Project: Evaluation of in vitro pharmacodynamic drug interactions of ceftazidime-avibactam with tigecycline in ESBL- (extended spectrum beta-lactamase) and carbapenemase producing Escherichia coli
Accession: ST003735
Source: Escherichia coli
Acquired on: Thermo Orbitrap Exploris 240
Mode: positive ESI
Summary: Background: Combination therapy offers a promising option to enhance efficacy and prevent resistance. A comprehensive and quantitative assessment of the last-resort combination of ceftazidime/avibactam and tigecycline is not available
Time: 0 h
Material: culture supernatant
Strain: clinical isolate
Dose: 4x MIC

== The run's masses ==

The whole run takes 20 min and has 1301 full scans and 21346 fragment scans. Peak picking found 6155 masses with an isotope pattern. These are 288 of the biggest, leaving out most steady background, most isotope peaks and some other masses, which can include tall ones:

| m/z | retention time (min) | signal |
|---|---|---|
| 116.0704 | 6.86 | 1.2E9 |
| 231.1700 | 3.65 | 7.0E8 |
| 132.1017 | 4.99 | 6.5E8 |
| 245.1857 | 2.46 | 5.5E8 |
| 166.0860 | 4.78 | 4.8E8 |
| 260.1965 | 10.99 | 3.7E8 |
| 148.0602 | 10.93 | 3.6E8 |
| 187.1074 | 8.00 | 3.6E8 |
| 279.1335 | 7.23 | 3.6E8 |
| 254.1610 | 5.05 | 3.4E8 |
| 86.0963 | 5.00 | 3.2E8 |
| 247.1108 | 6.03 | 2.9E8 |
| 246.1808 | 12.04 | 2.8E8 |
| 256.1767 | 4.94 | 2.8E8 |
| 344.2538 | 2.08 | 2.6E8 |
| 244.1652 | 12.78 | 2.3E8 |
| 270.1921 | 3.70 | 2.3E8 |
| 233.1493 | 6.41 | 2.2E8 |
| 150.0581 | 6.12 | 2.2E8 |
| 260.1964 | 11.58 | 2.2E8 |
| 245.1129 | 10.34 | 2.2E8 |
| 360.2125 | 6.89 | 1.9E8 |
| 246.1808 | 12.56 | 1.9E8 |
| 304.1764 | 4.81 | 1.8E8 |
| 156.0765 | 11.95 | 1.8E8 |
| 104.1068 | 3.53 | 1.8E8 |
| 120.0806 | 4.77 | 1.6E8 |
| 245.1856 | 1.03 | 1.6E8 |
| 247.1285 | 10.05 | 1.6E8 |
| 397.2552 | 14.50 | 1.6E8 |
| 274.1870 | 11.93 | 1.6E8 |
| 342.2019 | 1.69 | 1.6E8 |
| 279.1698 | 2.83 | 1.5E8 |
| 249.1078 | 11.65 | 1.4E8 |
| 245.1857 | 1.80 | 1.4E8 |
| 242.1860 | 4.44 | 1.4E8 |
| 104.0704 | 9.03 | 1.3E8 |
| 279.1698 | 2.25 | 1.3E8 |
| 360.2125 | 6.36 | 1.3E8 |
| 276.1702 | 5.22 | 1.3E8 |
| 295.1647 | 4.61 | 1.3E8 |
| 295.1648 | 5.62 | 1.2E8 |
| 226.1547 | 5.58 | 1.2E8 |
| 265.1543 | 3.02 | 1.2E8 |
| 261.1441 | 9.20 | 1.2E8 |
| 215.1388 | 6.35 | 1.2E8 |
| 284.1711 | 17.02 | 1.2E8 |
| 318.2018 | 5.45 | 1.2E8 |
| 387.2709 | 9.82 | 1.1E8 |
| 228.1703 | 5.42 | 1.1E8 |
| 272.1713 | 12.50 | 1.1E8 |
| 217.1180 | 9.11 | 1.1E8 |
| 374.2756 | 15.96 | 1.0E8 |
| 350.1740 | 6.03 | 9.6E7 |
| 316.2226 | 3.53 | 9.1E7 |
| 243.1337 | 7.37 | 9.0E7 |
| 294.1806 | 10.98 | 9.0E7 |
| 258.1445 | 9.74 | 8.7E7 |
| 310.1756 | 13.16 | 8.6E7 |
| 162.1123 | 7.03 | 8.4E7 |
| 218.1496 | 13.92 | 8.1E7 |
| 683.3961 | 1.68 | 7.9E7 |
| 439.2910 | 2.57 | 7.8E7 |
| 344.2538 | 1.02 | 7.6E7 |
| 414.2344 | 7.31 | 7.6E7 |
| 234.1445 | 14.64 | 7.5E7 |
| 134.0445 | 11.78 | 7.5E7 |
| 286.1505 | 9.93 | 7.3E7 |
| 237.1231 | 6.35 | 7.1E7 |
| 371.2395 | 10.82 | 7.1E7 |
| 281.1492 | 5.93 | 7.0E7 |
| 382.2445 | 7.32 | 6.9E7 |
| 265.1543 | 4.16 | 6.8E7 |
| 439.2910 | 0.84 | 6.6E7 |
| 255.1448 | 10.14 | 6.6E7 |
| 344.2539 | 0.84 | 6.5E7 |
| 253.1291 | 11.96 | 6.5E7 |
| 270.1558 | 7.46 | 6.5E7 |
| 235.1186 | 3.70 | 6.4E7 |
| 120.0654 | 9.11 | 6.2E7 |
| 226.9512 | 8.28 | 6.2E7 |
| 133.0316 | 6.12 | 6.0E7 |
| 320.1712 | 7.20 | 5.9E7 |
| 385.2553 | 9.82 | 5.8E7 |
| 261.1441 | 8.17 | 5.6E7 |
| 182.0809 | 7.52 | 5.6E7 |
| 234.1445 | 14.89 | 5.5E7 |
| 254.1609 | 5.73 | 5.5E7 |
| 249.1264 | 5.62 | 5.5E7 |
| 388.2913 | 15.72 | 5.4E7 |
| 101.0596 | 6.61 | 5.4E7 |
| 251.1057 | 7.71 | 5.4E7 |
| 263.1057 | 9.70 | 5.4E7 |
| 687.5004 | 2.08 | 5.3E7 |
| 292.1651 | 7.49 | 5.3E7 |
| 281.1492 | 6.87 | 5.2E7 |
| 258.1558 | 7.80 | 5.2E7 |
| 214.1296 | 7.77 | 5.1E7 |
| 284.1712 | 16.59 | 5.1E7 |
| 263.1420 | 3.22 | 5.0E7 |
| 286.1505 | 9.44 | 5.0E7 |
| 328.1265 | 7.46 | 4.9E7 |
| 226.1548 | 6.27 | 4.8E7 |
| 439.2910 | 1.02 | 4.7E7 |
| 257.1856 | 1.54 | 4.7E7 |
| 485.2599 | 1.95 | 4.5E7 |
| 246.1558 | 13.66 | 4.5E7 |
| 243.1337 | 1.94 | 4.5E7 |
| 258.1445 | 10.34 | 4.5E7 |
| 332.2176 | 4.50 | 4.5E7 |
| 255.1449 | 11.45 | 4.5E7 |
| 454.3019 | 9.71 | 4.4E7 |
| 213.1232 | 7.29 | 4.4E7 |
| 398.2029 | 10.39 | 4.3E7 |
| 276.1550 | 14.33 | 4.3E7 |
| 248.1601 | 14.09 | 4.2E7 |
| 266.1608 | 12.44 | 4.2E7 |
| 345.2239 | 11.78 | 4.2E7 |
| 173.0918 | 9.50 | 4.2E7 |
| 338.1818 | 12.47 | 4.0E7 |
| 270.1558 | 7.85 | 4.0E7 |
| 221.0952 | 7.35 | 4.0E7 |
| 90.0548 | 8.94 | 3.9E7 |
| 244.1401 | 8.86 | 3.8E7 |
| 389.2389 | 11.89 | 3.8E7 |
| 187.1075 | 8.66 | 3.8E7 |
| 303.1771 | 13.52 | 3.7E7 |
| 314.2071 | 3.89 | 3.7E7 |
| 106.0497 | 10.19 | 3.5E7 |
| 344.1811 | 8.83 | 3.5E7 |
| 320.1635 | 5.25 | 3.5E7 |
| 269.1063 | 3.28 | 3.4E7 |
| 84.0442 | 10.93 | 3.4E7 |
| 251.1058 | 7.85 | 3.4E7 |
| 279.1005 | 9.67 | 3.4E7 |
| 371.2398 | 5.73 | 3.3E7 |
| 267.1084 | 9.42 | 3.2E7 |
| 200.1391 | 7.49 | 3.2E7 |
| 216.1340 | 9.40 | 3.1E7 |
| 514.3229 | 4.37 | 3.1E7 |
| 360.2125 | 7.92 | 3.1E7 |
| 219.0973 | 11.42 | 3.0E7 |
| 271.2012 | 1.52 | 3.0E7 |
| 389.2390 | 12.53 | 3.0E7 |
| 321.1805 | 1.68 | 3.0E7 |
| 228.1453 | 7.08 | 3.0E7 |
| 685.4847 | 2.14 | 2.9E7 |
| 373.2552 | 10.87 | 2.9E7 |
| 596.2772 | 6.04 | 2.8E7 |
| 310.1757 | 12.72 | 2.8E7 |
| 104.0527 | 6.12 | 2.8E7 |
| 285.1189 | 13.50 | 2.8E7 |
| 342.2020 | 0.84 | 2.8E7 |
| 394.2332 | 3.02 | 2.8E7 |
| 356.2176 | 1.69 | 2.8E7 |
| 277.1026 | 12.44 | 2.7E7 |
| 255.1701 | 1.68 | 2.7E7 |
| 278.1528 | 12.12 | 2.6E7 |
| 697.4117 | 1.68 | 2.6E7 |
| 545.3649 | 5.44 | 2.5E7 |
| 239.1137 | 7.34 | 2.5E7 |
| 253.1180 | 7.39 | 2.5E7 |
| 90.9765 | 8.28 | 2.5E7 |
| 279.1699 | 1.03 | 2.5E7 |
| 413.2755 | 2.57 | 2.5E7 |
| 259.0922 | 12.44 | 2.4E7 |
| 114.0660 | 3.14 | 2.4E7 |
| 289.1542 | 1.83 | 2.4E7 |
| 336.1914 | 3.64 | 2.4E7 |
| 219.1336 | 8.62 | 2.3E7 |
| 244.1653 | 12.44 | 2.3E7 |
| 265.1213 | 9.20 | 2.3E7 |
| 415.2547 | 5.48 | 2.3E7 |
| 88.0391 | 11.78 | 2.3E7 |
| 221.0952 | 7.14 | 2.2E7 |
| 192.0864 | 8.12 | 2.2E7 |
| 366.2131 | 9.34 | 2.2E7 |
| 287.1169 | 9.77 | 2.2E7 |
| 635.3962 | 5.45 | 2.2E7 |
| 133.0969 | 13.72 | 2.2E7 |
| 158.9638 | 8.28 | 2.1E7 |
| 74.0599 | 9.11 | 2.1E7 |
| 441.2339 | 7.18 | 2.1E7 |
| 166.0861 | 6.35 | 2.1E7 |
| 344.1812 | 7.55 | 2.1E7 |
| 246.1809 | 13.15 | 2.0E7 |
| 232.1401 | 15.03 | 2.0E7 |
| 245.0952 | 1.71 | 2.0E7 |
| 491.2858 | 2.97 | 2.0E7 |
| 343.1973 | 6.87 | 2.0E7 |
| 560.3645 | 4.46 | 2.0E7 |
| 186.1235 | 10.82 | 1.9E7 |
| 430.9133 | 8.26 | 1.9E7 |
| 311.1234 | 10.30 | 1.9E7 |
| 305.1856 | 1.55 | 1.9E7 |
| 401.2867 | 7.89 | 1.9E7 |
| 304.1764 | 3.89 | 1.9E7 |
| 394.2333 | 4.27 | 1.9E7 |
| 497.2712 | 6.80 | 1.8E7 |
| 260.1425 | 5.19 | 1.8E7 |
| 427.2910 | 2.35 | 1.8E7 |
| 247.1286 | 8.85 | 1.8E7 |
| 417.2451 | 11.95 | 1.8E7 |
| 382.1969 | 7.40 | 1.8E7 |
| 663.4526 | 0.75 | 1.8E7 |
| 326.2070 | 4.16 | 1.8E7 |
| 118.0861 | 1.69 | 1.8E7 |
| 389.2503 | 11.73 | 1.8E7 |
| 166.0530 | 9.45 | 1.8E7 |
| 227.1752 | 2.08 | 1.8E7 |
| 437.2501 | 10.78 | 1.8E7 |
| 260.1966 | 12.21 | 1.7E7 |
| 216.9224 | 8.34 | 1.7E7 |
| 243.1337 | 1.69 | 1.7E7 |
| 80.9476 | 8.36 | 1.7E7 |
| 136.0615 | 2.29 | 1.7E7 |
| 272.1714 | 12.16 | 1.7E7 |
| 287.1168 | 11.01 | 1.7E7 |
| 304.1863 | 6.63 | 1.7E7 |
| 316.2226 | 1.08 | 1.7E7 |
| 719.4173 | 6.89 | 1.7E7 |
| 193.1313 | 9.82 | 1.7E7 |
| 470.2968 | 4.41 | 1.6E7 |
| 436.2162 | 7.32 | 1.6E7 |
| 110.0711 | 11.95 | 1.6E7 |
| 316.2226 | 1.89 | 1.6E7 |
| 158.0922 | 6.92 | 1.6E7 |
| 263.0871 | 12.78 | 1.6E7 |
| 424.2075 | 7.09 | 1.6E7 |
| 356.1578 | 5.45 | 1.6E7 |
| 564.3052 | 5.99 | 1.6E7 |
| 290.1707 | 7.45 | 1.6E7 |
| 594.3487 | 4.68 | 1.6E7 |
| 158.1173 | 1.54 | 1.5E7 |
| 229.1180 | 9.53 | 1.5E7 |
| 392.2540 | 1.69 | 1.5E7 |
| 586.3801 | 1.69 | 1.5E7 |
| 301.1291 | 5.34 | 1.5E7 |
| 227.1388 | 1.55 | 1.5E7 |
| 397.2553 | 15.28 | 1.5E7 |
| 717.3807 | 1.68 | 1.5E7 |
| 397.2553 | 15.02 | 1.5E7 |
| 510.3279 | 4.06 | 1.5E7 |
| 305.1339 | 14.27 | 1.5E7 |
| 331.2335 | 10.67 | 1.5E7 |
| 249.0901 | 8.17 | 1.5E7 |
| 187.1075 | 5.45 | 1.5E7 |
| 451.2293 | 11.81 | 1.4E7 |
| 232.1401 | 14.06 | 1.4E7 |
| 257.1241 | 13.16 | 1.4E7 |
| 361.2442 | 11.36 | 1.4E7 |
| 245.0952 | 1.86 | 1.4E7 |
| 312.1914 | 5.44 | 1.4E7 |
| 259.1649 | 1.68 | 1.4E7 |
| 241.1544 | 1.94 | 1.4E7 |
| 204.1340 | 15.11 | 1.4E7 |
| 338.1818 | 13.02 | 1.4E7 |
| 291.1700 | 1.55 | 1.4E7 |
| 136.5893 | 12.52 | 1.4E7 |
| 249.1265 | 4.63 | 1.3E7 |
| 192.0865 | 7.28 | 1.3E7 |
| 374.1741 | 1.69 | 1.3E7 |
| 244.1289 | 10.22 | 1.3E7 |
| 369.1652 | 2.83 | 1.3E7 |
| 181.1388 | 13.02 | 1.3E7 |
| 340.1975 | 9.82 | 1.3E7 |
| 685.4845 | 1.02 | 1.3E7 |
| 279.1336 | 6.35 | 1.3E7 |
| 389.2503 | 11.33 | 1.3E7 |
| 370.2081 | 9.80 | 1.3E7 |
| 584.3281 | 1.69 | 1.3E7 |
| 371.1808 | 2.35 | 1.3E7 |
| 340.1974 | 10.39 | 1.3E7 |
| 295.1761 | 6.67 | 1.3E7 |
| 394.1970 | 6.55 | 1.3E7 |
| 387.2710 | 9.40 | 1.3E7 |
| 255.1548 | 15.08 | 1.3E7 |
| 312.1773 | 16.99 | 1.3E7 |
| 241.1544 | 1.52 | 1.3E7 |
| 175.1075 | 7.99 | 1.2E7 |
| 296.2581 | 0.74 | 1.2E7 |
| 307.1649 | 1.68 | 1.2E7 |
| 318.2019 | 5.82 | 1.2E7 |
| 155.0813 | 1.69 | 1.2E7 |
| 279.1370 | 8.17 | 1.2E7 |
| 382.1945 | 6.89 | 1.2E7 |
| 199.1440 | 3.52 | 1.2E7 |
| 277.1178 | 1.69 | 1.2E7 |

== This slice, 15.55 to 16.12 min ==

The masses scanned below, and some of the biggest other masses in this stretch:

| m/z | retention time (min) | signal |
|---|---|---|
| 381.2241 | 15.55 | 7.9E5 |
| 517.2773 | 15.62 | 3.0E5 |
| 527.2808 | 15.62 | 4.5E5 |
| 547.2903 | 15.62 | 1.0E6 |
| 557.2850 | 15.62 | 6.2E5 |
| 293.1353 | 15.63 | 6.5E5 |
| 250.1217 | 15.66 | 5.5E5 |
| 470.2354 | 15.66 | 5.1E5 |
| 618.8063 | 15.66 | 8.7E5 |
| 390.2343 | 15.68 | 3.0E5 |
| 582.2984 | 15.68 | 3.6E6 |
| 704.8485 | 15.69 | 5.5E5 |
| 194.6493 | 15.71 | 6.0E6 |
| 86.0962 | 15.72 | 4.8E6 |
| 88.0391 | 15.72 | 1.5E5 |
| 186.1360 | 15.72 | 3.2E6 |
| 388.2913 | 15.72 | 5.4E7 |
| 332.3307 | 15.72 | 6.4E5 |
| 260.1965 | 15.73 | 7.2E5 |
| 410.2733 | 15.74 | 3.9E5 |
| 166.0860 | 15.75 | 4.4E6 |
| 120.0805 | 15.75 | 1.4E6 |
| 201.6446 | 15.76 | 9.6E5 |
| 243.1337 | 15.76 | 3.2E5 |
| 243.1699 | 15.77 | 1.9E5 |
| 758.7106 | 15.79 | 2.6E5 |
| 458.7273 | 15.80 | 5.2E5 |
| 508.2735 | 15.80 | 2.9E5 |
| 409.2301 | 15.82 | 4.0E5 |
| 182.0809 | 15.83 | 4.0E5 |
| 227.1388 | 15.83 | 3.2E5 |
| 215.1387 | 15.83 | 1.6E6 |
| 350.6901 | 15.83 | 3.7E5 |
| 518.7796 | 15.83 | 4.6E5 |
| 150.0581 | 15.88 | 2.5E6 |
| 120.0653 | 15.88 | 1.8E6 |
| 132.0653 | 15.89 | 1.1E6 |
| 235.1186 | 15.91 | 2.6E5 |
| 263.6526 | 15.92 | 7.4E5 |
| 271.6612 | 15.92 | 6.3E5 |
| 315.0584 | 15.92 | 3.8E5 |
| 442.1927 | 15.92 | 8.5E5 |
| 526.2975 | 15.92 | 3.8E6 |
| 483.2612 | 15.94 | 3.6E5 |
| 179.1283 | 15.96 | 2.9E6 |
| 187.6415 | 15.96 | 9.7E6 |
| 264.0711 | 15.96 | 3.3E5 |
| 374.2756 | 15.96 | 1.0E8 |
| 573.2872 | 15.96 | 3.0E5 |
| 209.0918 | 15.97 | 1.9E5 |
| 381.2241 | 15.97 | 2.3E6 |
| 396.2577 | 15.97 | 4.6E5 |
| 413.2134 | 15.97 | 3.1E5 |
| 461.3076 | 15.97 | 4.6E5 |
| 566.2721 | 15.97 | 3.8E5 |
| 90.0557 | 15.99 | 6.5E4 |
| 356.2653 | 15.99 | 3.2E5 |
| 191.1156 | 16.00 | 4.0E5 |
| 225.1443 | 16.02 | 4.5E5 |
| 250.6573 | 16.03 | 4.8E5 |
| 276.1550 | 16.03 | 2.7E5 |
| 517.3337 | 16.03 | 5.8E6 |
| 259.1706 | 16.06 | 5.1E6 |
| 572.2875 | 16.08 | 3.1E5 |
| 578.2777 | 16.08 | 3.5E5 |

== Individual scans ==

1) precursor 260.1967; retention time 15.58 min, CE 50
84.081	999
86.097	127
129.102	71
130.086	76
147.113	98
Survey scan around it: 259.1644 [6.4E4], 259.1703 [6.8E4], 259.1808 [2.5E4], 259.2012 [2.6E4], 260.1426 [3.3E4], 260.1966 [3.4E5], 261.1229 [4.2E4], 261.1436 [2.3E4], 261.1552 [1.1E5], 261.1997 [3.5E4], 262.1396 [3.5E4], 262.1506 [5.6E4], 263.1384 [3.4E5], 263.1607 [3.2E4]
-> C12H25N3O3, seen as [M+H]+. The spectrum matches H-Lys-Leu-OH, O=C(NC(CC(C)C)C(=O)O)C(N)CCCCN (MSI level 2). Could also be Lysyl-Isoleucine (CCC(C)C(NC(=O)C(N)CCCCN)C(=O)O). Belongs to Carboxylic acids and derivatives.
Assigned peaks: 147.113 = C6H15N2O2+ loss of C6H11NO; 130.086 = C6H12NO2+ loss of C6H14N2O; 129.102 = C6H13N2O+ loss of C6H13NO2; 86.097 = C5H12N+ loss of C7H14N2O3; 84.081 = C5H10N+ loss of C7H16N2O3

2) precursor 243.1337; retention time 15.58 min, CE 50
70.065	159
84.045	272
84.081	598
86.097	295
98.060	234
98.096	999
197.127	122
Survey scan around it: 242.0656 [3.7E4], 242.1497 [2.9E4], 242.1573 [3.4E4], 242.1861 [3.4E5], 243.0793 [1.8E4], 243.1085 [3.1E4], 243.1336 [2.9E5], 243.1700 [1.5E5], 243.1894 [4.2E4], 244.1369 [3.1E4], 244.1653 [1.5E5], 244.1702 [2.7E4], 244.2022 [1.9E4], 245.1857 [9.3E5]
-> The ion is C11H19N2O4+. Confidence 0.99.
Assigned peaks: 98.096 = C6H12N+ loss of C5H7NO4; 98.060 = C5H8NO+ loss of C6H11NO3; 86.097 = C5H12N+ loss of C6H7NO4; 84.081 = C5H10N+ loss of C6H9NO4; 84.045 = C4H6NO+ loss of C7H13NO3; 70.065 = C4H8N+ loss of C7H11NO4

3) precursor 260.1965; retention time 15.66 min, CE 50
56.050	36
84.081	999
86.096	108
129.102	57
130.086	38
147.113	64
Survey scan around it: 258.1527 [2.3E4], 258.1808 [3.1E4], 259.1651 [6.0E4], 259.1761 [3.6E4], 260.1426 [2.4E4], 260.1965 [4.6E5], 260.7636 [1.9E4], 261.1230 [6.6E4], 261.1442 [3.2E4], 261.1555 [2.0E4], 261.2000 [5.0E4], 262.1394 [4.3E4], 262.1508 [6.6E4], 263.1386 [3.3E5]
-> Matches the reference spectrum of H-Lys-Leu-OH. Formula C12H25N3O3, ion [M+H]+, structure CC(C)CC(NC(=O)C(N)CCCCN)C(=O)O. No standard was run, so an isomer is possible.
Assigned peaks: 147.113 = C6H15N2O2+ loss of C6H11NO; 130.086 = C6H12NO2+ loss of C6H14N2O; 129.102 = C6H13N2O+ loss of C6H13NO2; 86.096 = C5H12N+ loss of C7H14N2O3; 84.081 = C5H10N+ loss of C7H16N2O3; 56.050 = C3H6N+

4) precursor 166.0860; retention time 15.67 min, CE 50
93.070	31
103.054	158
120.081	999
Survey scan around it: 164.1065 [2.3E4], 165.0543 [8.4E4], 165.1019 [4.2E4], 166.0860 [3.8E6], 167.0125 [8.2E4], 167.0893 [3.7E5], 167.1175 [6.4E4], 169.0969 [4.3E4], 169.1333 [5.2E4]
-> Neutral formula C9H11NO2 ([M+H]+); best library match Phenylalanine, SMILES NC(Cc1ccccc1)C(=O)O. (Organic acids and derivatives / Carboxylic acids and derivatives).
Assigned peaks: 120.081 = C8H10N+ loss of CH2O2; 103.054 = C8H7+ loss of CH5NO2; 93.070 = C7H9+ loss of C2H3NO2

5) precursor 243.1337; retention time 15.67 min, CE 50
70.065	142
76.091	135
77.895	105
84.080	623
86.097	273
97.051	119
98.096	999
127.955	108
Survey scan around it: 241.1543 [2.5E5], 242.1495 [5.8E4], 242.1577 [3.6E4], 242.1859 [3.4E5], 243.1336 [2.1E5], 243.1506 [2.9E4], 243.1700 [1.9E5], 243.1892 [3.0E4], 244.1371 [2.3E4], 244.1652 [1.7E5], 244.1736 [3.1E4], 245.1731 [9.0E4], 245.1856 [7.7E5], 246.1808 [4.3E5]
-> The ion is C11H19N2O4+. Confidence 0.98.
Assigned peaks: 98.096 = C6H12N+ loss of C5H7NO4; 86.097 = C5H12N+ loss of C6H7NO4; 84.080 = C5H10N+ loss of C6H9NO4; 70.065 = C4H8N+ loss of C7H11NO4

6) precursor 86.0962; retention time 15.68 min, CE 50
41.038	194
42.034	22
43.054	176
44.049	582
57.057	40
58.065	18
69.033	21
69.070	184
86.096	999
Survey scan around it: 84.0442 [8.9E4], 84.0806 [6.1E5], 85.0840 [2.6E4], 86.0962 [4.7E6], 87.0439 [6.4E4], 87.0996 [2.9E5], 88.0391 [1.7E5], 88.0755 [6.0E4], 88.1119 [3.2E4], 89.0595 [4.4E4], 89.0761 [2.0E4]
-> The ion is C5H12N+. May be an in-source fragment. Confidence 1.00.
Assigned peaks: 86.096 = precursor; 69.070 = C5H9+ loss of NH3; 44.049 = C2H6N+ loss of C3H6; 43.054 = C3H7+ loss of C2H5N; 41.038 = C3H5+ loss of C2H7N

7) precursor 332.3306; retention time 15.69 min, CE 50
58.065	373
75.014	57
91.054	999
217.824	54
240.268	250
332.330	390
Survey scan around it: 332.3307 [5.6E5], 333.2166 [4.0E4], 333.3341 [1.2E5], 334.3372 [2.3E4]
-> [M]+ of C23H42N: Benzyl-dimethyl-tetradecylammonium, CCCCCCCCCCCCCC[N+](C)(C)Cc1ccccc1, or an isomer much like it. Confidence 0.96. Class: Benzene and substituted derivatives.
Assigned peaks: 332.330 = precursor; 240.268 = C16H34N+ loss of C7H8; 91.054 = C7H7+; 58.065 = C3H8N+

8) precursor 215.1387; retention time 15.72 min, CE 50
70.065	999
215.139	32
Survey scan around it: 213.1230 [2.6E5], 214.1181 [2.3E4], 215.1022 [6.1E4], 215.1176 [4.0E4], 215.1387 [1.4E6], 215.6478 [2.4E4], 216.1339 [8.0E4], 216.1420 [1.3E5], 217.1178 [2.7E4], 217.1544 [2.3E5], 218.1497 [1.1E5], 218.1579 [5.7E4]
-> The ion is C10H19N2O3+. Confidence 1.00. Class: Carboxylic acids and derivatives. May be an in-source fragment.
Assigned peaks: 215.139 = precursor; 70.065 = C4H8N+ loss of C6H11NO3

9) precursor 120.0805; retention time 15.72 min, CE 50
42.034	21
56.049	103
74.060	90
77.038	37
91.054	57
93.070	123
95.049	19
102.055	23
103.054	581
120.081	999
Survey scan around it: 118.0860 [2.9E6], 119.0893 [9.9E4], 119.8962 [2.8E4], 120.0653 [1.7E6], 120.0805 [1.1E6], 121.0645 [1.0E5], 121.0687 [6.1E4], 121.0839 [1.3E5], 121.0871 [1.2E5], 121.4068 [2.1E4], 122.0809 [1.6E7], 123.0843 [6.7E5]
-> The ion is C8H10N+. May be an in-source fragment. Confidence 1.00.
Assigned peaks: 120.081 = precursor; 103.054 = C8H7+ loss of NH3; 93.070 = C7H9+ loss of HCN; 91.054 = C7H7+ loss of CH3N; 77.038 = C6H5+ loss of C2H5N; 56.049 = C3H6N+ loss of C5H4

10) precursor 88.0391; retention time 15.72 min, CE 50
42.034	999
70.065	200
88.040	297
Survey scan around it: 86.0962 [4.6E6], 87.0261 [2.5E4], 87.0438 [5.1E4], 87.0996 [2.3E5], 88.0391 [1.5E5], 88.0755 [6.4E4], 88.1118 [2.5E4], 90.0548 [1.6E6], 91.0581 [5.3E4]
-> The ion is C3H6NO2+. Confidence 1.00. Class: Carboxylic acids and derivatives. May be an in-source fragment.
Assigned peaks: 88.040 = precursor; 42.034 = C2H4N+ loss of CH2O2

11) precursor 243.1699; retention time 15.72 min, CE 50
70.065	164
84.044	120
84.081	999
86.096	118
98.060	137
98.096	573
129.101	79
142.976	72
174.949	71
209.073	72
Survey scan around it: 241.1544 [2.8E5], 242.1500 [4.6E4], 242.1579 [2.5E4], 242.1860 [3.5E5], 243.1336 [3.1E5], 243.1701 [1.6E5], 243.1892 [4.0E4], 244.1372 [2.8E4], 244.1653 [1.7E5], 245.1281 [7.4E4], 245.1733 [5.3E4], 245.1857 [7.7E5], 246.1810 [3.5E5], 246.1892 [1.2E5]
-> The ion is C12H23N2O3+. Confidence 0.96.
Assigned peaks: 98.096 = C6H12N+ loss of C6H11NO3; 98.060 = C5H8NO+ loss of C7H15NO2; 86.096 = C5H12N+ loss of C7H11NO3; 84.081 = C5H10N+ loss of C7H13NO3; 84.044 = C4H6NO+ loss of C8H17NO2; 70.065 = C4H8N+ loss of C8H15NO3

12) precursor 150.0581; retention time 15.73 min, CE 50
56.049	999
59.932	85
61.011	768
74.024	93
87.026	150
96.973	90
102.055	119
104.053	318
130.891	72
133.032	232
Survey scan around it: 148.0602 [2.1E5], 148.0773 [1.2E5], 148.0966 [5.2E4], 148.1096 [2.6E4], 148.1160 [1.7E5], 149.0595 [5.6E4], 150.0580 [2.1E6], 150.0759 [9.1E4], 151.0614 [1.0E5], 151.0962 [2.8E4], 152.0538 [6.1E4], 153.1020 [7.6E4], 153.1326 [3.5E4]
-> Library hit: Methionine; C5H11NO2S; [M+H]+; CSCCC(N)C(=O)O.
Assigned peaks: 133.032 = C5H9O2S+ loss of NH3; 104.053 = C4H10NS+ loss of CH2O2; 102.055 = C4H8NO2+ loss of CH4S; 87.026 = C4H7S+ loss of CH5NO2; 74.024 = C2H4NO2+ loss of C3H8S; 61.011 = C2H5S+ loss of C3H7NO2; 56.049 = C3H6N+ loss of C2H6O2S

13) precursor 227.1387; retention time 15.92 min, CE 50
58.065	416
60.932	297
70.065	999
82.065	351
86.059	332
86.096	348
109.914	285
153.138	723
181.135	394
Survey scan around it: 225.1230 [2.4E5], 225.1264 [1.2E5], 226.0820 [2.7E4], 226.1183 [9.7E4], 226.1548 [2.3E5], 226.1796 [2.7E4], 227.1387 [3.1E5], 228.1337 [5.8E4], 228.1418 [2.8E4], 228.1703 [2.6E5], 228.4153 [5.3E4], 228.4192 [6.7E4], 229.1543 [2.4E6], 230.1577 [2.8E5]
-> Ion C11H19N2O3+, likely [M+H]+ of C11H18N2O3; structure open. Confidence 0.76.
Assigned peaks: 153.138 = C9H17N2+ loss of C2H2O3; 86.096 = C5H12N+ loss of C6H7NO3; 86.059 = C4H8NO+ loss of C7H11NO2; 82.065 = C5H8N+ loss of C6H11NO3; 70.065 = C4H8N+ loss of C7H11NO3; 58.065 = C3H8N+ loss of C8H11NO3

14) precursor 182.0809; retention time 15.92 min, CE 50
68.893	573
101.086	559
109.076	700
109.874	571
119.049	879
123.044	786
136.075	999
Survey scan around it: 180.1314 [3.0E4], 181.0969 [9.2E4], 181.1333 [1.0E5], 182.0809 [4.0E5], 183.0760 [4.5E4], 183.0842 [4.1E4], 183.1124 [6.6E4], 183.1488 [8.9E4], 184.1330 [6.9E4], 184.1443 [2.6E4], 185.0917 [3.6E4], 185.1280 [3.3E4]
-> [M+H]+ of C9H11NO3; best candidate, uncertain: o-Tyrosine, NC(Cc1ccccc1O)C(=O)O. Confidence 0.52.
Ranked candidates for C9H11NO3 [M+H]+: 0.52 o-Tyrosine, NC(Cc1ccccc1O)C(=O)O; 0.10 Tyrosine, NC(Cc1ccc(O)cc1)C(=O)O; 0.03 3-Hydroxyphenylalanine, NC(Cc1cccc(O)c1)C(=O)O; 0.35 not listed
Assigned peaks: 136.075 = C8H10NO+ loss of CH2O2; 123.044 = C7H7O2+ loss of C2H5NO; 119.049 = C8H7O+ loss of CH5NO2

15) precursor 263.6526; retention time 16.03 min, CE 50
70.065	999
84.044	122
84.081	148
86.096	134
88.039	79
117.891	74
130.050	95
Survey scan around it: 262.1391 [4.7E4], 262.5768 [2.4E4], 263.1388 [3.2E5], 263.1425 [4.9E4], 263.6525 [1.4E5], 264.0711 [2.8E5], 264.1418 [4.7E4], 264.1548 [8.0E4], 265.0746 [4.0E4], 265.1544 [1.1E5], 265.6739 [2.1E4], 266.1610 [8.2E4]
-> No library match. Formula: undetermined. The spectrum may be mixed.

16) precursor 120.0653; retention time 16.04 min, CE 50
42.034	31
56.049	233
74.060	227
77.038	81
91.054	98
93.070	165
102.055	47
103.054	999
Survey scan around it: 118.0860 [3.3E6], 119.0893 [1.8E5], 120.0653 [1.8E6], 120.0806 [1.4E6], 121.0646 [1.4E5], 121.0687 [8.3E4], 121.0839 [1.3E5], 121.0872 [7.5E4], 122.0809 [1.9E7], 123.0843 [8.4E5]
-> The ion is C4H10NO3+.

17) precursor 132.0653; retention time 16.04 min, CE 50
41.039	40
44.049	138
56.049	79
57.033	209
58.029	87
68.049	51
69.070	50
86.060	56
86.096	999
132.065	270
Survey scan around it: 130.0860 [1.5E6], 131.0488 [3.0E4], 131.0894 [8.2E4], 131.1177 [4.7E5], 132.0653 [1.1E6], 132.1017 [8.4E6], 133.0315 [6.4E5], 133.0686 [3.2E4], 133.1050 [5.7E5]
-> The ion is C5H10NO3+. Much of the strong signal is not assigned to this ion. The spectrum may be mixed.

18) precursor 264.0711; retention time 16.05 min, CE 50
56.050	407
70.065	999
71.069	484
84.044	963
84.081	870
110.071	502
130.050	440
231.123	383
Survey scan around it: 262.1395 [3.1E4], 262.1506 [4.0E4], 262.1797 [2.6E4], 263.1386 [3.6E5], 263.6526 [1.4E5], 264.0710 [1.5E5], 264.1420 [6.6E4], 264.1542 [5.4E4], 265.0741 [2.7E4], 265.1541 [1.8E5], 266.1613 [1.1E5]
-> Ion C9H14NO8+, likely [M+H]+ of C9H13NO8; structure open. Confidence 0.82. Class: Carboxylic acids and derivatives. The spectrum may be mixed.
Assigned peaks: 130.050 = C5H8NO3+ loss of C4H6O5; 84.081 = C5H10N+ loss of C4H4O8; 84.044 = C4H6NO+ loss of C5H8O7; 70.065 = C4H8N+ loss of C5H6O8; 56.050 = C3H6N+

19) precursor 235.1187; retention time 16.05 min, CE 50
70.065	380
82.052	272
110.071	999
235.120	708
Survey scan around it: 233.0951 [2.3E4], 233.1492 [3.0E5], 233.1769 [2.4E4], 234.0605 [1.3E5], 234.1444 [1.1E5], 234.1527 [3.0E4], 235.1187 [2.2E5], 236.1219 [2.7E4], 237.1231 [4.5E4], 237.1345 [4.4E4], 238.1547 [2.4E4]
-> Likely Cyclo(his-pro), O=C1C(Cc2cnc[nH]2)N=C(O)C2CCCN12 (C11H14N4O2, [M+H]+). Confidence 0.85. Class: Carboxylic acids and derivatives.
Ranked candidates for C11H14N4O2 [M+H]+: 0.85 Cyclo(his-pro), O=C1C(Cc2cnc[nH]2)N=C(O)C2CCCN12; 0.15 not listed
Assigned peaks: 235.120 = precursor; 110.071 = C5H8N3+ histidine immonium; 70.065 = C4H8N+ pyrrolinium (proline/pyrrolidine immonium)

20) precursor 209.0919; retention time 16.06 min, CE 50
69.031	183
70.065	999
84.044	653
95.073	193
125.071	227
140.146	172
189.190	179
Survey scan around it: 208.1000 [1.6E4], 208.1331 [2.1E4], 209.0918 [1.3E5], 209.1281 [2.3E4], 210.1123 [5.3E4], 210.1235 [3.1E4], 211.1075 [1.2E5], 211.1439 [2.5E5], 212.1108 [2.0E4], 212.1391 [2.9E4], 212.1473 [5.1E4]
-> Tentative composition C10H13N2O3+. Confidence 0.84.
Assigned peaks: 125.071 = C6H9N2O+ loss of C4H4O2; 84.044 = C4H6NO+ loss of C6H7NO2; 70.065 = C4H8N+ loss of C6H5NO3

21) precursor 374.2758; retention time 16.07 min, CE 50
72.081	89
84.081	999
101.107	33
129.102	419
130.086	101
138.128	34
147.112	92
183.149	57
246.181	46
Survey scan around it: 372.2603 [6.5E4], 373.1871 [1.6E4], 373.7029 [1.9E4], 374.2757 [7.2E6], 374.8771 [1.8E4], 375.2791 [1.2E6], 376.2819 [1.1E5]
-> [M+H]+ of C17H35N5O4; a weak lead is lysylvalyllysine, CC(C)C(NC(=O)C(N)CCCCN)C(=O)NC(CCCCN)C(=O)O or something close to it. Confidence 0.52.
Assigned peaks: 246.181 = C11H24N3O3+ loss of C6H12N2O; 183.149 = C10H19N2O+ loss of C7H17N3O3; 147.112 = C6H15N2O2+; 130.086 = C6H12NO2+; 129.102 = C6H13N2O+; 84.081 = C5H10N+; 72.081 = C4H10N+

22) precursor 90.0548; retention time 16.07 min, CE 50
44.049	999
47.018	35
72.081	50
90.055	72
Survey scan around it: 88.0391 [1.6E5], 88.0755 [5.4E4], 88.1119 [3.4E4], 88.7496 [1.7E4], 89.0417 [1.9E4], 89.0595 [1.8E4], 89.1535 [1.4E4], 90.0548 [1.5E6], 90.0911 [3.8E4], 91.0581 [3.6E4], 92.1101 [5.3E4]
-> Ion C3H8NO2+, likely [M+H]+ of C3H7NO2; structure open. A better scan would help confirm this. Confidence 0.71.
Ranked candidates for C3H7NO2 [M+H]+: 0.31 Alanine, CC(N)C(=O)O; 0.03 Sarcosine, CNCC(=O)O; 0.03 beta-Alanine, NCCC(=O)O; 0.63 not listed
Assigned peaks: 90.055 = precursor; 44.049 = C2H6N+ loss of CH2O2

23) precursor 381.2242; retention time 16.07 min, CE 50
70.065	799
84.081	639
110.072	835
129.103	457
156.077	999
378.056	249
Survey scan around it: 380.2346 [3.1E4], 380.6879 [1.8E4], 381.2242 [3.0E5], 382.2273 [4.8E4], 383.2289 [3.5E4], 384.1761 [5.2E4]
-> [M+H]+ of C17H28N6O4; a weak lead is NCCCCC(NC(=O)C1CCCN1)C(=O)NC(Cc1cnc[nH]1)C(=O)O or something close to it. Confidence 0.67.
Assigned peaks: 156.077 = C6H10N3O2+; 129.103 = C6H13N2O+; 110.072 = C5H8N3+; 84.081 = C5H10N+; 70.065 = C4H8N+

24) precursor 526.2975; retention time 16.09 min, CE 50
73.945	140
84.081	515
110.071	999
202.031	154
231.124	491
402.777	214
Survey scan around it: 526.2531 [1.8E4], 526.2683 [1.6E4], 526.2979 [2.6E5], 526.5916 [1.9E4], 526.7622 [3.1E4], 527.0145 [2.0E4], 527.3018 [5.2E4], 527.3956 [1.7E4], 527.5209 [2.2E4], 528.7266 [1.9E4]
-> Tentative composition C23H40N7O7+. Confidence 0.57.
Assigned peaks: 231.124 = C12H15N4O+; 110.071 = C5H8N3+; 84.081 = C5H10N+

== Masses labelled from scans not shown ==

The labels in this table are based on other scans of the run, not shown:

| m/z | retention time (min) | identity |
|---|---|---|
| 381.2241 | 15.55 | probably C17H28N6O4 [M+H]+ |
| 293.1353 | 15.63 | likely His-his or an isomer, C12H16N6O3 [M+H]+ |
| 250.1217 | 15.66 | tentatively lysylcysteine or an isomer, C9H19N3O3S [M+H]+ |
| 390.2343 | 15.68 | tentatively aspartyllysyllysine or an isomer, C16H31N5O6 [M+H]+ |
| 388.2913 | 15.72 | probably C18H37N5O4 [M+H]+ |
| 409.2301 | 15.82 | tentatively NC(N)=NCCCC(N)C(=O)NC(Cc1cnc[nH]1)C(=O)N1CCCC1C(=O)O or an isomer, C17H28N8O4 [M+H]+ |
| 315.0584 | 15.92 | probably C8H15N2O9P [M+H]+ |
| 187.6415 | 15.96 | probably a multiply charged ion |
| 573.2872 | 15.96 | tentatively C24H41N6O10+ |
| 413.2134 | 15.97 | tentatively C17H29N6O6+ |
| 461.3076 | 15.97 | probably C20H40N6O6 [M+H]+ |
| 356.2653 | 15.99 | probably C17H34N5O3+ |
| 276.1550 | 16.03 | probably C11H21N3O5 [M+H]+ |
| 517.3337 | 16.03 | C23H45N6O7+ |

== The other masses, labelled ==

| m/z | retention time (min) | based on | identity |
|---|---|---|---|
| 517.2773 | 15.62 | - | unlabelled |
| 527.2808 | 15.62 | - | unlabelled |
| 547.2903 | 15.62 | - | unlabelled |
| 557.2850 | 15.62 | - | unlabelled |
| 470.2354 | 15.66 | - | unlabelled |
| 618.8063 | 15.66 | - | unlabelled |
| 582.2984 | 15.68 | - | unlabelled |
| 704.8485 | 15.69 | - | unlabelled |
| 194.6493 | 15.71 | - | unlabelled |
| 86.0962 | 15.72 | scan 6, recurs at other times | C5H12N+ (perhaps background, or a peak's tail) |
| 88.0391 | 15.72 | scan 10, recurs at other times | C3H6NO2+ (perhaps background, or a peak's tail) |
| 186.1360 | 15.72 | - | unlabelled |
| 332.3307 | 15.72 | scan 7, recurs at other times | Benzyl-dimethyl-tetradecylammonium or an isomer, C23H42N [M]+, usually a lab contaminant (perhaps background, or a peak's tail) |
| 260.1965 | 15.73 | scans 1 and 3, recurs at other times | putatively H-Lys-Leu-OH or an isomer, C12H25N3O3 [M+H]+ (perhaps background, or a peak's tail) |
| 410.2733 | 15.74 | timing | probably [M+Na]+ of the molecule that gives 388.2913 (C18H37N5O4) |
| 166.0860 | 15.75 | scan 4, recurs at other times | putatively Phenylalanine, C9H11NO2 [M+H]+ (perhaps background, or a peak's tail) |
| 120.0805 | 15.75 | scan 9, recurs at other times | C8H10N+ (perhaps background, or a peak's tail) |
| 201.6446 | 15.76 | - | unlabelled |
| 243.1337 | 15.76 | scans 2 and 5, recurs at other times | C11H19N2O4+ (perhaps background, or a peak's tail) |
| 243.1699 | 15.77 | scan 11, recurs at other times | C12H23N2O3+ (perhaps background, or a peak's tail) |
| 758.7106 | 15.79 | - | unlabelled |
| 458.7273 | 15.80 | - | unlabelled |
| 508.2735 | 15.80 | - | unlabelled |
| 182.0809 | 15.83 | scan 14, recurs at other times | tentatively o-Tyrosine, C9H11NO3 [M+H]+ (perhaps background, or a peak's tail) |
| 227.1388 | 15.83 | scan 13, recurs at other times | probably C11H18N2O3 [M+H]+ (perhaps background, or a peak's tail) |
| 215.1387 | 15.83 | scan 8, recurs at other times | C10H19N2O3+ (perhaps background, or a peak's tail) |
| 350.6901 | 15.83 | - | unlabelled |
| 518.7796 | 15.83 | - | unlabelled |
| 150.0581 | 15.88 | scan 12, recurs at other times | putatively Methionine, C5H11NO2S [M+H]+ (perhaps background, or a peak's tail) |
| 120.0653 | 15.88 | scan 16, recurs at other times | probably C4H10NO3+ (perhaps background, or a peak's tail) |
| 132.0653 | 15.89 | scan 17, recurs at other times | probably C5H10NO3+ (the spectrum may be mixed) (perhaps background, or a peak's tail) |
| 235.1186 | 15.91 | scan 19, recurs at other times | likely Cyclo(his-pro), C11H14N4O2 [M+H]+ (perhaps background, or a peak's tail) |
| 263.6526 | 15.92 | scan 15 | unlabelled |
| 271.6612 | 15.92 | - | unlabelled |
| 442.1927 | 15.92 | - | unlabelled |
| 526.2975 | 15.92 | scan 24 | tentatively C23H40N7O7+ |
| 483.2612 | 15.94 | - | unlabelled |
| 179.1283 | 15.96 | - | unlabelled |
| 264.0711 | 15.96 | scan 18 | probably C9H13NO8 [M+H]+ (the spectrum may be mixed) |
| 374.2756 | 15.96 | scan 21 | tentatively lysylvalyllysine or an isomer, C17H35N5O4 [M+H]+ |
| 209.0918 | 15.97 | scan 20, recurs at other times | tentatively C10H13N2O3+ (perhaps background, or a peak's tail) |
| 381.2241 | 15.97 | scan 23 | tentatively NCCCCC(NC(=O)C1CCCN1)C(=O)NC(Cc1cnc[nH]1)C(=O)O or an isomer, C17H28N6O4 [M+H]+ |
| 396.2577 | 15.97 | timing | probably [M+Na]+ of the molecule that gives 374.2756 (tentatively lysylvalyllysine or an isomer) |
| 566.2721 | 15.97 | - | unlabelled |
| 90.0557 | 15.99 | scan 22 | probably C3H7NO2 [M+H]+ |
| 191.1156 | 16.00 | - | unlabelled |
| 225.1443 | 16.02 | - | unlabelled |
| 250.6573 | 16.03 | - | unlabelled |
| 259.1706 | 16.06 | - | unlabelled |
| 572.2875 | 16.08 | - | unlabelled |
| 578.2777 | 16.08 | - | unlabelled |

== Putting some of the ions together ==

- At 15.72 min, 2 masses probably come from one molecule, C18H37N5O4: 388.2913 [M+H]+ and 410.2733 [M+Na]+.
- At 15.96 min, 2 masses probably come from one molecule, tentatively lysylvalyllysine or an isomer (C17H35N5O4): 374.2756 [M+H]+ and 396.2577 [M+Na]+.